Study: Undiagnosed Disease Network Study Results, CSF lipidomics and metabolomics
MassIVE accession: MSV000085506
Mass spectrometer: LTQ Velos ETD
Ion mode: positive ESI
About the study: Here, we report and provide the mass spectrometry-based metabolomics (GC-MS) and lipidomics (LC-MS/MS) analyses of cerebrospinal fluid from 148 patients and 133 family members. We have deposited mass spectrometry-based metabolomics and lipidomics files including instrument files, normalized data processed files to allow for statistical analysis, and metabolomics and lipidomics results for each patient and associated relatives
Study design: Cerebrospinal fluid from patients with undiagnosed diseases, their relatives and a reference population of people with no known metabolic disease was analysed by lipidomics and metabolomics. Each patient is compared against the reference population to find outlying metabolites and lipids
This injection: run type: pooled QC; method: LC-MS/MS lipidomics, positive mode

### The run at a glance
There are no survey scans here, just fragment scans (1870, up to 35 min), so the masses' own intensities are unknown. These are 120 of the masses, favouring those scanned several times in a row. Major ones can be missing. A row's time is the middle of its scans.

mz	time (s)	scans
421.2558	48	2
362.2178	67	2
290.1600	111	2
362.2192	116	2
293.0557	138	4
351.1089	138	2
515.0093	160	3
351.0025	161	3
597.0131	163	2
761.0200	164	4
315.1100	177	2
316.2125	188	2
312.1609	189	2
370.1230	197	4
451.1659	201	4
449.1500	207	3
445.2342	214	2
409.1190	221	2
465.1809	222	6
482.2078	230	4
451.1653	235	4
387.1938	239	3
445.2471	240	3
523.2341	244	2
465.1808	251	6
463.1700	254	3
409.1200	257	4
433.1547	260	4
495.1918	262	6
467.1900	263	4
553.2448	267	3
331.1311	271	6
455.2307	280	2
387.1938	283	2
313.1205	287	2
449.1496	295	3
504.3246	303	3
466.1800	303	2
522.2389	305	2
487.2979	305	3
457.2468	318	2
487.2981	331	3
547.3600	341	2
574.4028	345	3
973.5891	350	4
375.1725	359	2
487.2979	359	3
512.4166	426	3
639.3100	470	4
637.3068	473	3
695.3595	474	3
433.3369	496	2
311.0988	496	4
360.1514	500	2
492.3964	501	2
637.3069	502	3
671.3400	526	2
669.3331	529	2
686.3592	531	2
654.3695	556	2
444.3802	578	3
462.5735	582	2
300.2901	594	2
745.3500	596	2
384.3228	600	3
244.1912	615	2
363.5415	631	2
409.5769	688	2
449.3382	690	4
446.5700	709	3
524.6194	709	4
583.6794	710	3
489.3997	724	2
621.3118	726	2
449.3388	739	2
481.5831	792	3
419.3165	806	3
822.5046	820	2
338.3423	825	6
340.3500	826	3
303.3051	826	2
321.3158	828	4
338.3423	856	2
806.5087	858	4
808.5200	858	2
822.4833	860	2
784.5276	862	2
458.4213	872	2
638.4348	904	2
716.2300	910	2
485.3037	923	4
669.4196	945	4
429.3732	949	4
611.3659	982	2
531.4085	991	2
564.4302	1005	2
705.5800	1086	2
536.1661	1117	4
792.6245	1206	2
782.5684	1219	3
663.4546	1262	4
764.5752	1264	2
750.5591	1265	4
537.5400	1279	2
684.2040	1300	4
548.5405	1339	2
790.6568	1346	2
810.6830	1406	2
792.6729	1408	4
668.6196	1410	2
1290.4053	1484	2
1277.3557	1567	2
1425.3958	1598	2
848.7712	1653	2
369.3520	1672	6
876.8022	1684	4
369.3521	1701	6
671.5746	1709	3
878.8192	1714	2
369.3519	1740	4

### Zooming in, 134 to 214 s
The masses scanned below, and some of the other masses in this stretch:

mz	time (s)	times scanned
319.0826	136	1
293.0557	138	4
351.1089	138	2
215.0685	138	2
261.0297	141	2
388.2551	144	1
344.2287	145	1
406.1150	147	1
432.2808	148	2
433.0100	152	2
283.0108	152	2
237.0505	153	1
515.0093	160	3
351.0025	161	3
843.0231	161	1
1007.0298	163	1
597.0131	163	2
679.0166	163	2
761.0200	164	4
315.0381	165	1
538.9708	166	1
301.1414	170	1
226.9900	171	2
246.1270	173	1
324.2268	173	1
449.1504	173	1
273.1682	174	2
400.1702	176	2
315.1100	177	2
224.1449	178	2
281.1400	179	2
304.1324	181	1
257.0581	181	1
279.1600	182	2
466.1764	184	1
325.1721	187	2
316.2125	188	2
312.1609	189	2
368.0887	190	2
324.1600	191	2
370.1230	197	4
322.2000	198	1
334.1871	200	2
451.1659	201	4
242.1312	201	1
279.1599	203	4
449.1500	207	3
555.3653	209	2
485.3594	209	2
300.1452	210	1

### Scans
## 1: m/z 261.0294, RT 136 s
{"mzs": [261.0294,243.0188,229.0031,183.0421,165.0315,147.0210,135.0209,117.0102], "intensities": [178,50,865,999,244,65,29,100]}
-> Likely metal adduct ion.

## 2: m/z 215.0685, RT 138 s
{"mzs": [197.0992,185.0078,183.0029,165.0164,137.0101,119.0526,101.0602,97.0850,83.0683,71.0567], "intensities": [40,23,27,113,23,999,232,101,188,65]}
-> Tentative composition C11H12NaO3+. A better scan would help confirm this. Some main peaks are unassigned, so the spectrum may be mixed.

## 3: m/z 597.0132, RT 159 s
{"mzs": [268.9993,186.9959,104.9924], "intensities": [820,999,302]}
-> Likely salt cluster ion: C14H21O14Na8+.

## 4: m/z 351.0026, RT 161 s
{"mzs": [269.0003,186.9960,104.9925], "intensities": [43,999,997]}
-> Likely salt cluster ion: C8H12O8Na5+.

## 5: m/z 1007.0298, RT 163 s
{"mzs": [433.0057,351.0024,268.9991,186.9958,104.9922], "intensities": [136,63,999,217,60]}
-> Likely salt cluster ion: C24H36O24Na13+.

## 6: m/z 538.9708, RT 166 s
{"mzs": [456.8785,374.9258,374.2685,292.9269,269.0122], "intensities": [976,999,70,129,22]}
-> Likely inorganic or metal-containing ion.

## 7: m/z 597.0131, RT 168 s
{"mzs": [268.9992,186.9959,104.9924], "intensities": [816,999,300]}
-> Likely salt cluster ion: C14H21O14Na8+.

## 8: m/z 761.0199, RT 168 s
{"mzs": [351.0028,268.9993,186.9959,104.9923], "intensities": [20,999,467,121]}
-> Likely salt cluster ion: C18H27O18Na10+.

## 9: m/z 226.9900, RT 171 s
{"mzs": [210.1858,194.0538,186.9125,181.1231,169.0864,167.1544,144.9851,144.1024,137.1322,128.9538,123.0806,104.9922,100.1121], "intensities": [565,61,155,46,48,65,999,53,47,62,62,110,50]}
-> Likely inorganic or metal-containing ion. A better scan would help confirm this.

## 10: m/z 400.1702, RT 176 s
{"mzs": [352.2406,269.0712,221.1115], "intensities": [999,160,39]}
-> Composition C21H26N3O3S+; not identified further. A better scan would help confirm this. Some main peaks are unassigned, so the spectrum may be mixed.

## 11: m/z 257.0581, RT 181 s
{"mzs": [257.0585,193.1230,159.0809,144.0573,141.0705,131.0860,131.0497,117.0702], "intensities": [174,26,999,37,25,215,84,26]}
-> Neutral losses: H3PO4 to 159.0809. Ranked ion formulas (unconfirmed): C11H14O5P+, score 0.53; C12H14ClO4+, score 0.17. If right, neutral C11H13O5P, [M+H]+. Assuming C11H14O5P+: fragments: 159.0809 C11H11O+, 131.0860 C10H11+, 131.0497 C9H7O+. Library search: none.

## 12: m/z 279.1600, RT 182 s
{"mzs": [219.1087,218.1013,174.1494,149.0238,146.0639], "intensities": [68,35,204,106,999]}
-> Composition C16H23O4+; not identified further. A better scan would help confirm this. Some main peaks are unassigned, so the spectrum may be mixed.

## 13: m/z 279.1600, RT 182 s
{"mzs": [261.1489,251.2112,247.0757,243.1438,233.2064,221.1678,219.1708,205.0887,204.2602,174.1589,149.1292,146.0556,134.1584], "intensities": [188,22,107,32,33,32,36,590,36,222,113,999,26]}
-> Tentative composition C16H23O4+. A better scan would help confirm this. Some main peaks are unassigned, so the spectrum may be mixed.

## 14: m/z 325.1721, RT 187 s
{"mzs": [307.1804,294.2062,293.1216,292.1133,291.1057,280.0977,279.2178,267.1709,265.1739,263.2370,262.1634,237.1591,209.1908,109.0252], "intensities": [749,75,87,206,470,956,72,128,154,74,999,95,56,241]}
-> Composition C20H22FN2O+; not identified further. A better scan would help confirm this.

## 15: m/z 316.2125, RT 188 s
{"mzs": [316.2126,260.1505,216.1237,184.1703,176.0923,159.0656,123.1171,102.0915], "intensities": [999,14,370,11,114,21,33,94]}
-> Tentatively COC(=O)CCC(=O)OCCN1C(C)(C)CC(O)CC1(C)C (C16H29NO5, [M+H]+).
Ranked candidates for C16H29NO5 [M+H]+: COC(=O)CCC(=O)OCCN1C(C)(C)CC(O)CC1(C)C 0.64; C=C(CC(=O)OC)OOCCN1C(C)(C)CC(O)CC1(C)C 0.06; COC(=O)CCC(=O)OCCN1C(C)(C)CCC(O)C1(C)C 0.03; something else 0.27
Peaks: 316.2126 precursor; 216.1237 C10H18NO4+; 176.0923 C7H14NO4+; 159.0656 C7H11O4+; 123.1171 C9H15+; 102.0915 C5H12NO+

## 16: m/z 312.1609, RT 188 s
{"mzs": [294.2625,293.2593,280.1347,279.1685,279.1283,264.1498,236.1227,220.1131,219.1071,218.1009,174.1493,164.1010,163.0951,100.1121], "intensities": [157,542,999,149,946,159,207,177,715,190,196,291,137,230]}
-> Neutral losses: CH4O to 280.1347. By mass alone: 174.1493 C9H20NO2+, 100.1121 C6H14N+. Formula: undetermined. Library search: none.

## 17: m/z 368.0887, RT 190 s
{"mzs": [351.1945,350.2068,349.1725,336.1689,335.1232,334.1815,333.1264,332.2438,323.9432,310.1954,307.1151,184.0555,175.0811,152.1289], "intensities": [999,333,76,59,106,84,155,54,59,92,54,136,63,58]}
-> Composition C16H16F2N3O3S+; not identified further. A better scan would help confirm this.

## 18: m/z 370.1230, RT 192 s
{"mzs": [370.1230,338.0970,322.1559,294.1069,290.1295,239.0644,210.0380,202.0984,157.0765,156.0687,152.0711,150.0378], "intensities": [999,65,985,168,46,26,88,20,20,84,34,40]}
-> Ranked ion formulas (unconfirmed): C19H20N3O3S+, score 0.64. If right, neutral C19H19N3O3S, [M+H]+. Assuming C19H20N3O3S+: fragments: 338.0970 C18H16N3O2S+, 322.1559 C19H20N3O2+, 294.1069 C17H16N3S+, 290.1295 C18H16N3O+, 210.0380 C13H8NS+, 150.0378 C8H8NS+. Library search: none.

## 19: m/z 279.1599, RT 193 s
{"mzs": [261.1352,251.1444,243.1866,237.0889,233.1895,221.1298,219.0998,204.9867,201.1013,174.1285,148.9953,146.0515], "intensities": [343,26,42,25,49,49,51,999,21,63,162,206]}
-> Composition C16H23O4+; not identified further. A better scan would help confirm this. Some main peaks are unassigned, so the spectrum may be mixed.

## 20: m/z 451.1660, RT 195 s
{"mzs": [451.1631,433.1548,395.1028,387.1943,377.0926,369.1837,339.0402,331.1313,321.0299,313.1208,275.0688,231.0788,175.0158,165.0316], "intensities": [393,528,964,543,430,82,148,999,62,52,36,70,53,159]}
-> Neutral losses: H2O to 433.1548, C4H8 to 395.1028. Formula: undetermined. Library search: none.

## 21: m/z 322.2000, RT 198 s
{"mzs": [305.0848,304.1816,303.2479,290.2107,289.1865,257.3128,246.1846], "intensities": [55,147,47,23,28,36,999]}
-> Tentative composition C18H28NO4+. A better scan would help confirm this.
Peaks: 246.1846 C16H24NO+ (loss of C2H4O3)

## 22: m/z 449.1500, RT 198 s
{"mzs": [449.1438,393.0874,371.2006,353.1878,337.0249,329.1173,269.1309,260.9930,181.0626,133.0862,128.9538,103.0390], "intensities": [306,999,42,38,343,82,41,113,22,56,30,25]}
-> Neutral losses: C4H8 to 393.0874. By mass alone: 133.0862 C6H13O3+. Formula: undetermined. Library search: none.

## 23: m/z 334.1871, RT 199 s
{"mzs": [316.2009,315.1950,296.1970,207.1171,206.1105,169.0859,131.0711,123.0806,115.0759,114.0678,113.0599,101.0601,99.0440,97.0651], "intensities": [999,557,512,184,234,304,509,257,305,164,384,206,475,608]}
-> Likely formula C15H24O7 ([M+NH4]+, ion C15H28NO7+). A better scan would help confirm this.
Peaks: 169.0859 C9H13O3+; 131.0711 C6H11O3+; 123.0806 C8H11O+; 115.0759 C6H11O2+; 113.0599 C6H9O2+; 101.0601 C5H9O2+; 99.0440 C5H7O2+; 97.0651 C6H9O+

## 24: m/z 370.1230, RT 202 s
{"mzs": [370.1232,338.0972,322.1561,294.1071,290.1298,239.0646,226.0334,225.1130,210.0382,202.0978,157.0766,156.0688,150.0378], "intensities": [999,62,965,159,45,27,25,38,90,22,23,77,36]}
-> Ranked ion formulas (unconfirmed): C16H21FN3O4S+, score 0.61; C19H20N3O3S+, score 0.39. If right, neutral C16H20FN3O4S, [M+H]+. Assuming C16H21FN3O4S+: fragments: 338.0972 C15H17FN3O3S+, 322.1561 C16H21FN3O3+, 294.1071 C14H17FN3OS+, 290.1298 C15H17FN3O2+. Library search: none.

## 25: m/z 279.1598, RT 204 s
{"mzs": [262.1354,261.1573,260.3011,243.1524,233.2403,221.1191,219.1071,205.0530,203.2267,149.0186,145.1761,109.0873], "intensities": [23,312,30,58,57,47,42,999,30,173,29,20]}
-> Composition C16H23O4+; not identified further. A better scan would help confirm this. Some main peaks are unassigned, so the spectrum may be mixed.

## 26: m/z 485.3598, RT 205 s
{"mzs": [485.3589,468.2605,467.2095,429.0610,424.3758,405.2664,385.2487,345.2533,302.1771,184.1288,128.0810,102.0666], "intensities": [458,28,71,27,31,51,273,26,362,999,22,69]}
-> Composition C26H49N2O6+; not identified further. A better scan would help confirm this. Some main peaks are unassigned, so the spectrum may be mixed.

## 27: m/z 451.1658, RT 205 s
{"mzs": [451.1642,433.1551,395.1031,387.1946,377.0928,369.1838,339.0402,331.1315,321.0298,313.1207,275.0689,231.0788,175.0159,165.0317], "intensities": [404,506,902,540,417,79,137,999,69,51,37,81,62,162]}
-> Neutral losses: H2O to 433.1551, C4H8 to 395.1031. Formula: undetermined. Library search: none.

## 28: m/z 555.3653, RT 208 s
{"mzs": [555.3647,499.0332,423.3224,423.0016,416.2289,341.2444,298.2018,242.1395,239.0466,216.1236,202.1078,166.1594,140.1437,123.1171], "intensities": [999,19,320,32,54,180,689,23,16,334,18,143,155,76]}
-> Neutral losses: C5H8O4 to 423.3224. Ranked ion formulas (unconfirmed): C29H51N2O8+, score 0.50. Assuming C29H51N2O8+: assigned product ions: 423.3224 C24H43N2O4+, 416.2289 C20H34NO8+, 341.2444 C18H33N2O4+, 298.2018 C16H28NO4+, 216.1236 C10H18NO4+, 166.1594 C11H20N+, 140.1437 C9H18N+, 123.1171 C9H15+. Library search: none.

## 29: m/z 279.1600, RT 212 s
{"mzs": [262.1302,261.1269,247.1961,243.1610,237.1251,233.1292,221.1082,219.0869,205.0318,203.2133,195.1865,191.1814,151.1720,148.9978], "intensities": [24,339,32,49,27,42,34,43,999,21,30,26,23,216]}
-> Composition C16H23O4+; not identified further. A better scan would help confirm this. Some main peaks are unassigned, so the spectrum may be mixed.

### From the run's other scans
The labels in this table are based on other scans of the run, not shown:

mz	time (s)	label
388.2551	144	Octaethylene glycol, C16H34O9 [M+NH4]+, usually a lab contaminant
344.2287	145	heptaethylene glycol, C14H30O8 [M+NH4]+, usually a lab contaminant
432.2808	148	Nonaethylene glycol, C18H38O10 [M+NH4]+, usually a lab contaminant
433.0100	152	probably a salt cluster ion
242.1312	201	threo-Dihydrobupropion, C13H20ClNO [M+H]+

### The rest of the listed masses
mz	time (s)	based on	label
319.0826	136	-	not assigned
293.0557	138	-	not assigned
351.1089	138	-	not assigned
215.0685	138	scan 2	tentatively C11H12NaO3+ (the spectrum may be mixed)
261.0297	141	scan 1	probably a metal adduct ion
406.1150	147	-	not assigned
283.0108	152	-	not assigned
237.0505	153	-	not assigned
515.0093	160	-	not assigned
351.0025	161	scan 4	probably a salt cluster ion
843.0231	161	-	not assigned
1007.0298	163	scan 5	probably a salt cluster ion
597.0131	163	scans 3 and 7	probably a salt cluster ion
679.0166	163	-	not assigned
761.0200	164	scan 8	probably a salt cluster ion
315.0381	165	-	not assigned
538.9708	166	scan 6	probably an inorganic or metal-containing ion
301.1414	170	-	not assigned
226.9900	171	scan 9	probably an inorganic or metal-containing ion
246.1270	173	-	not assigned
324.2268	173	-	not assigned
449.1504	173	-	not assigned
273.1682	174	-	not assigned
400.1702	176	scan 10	probably C21H26N3O3S+ (the spectrum may be mixed)
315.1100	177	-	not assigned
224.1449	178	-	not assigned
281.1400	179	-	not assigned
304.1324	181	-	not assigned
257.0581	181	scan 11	not assigned
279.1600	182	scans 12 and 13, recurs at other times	probably C16H23O4+ (the spectrum may be mixed) (perhaps background, or a peak's tail)
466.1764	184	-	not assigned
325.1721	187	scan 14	probably C20H22FN2O+
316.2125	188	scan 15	tentatively COC(=O)CCC(=O)OCCN1C(C)(C)CC(O)CC1(C)C, C16H29NO5 [M+H]+, usually a lab contaminant
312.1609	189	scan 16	not assigned
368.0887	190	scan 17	probably C16H16F2N3O3S+
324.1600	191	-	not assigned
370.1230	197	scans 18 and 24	not assigned
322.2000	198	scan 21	tentatively C18H28NO4+
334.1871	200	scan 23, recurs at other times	probably C15H24O7 [M+NH4]+ (perhaps background, or a peak's tail)
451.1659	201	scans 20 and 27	not assigned
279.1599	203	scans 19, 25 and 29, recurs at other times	probably C16H23O4+ (the spectrum may be mixed) (perhaps background, or a peak's tail)
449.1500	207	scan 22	not assigned
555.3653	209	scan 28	not assigned
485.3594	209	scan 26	probably C26H49N2O6+ (the spectrum may be mixed)
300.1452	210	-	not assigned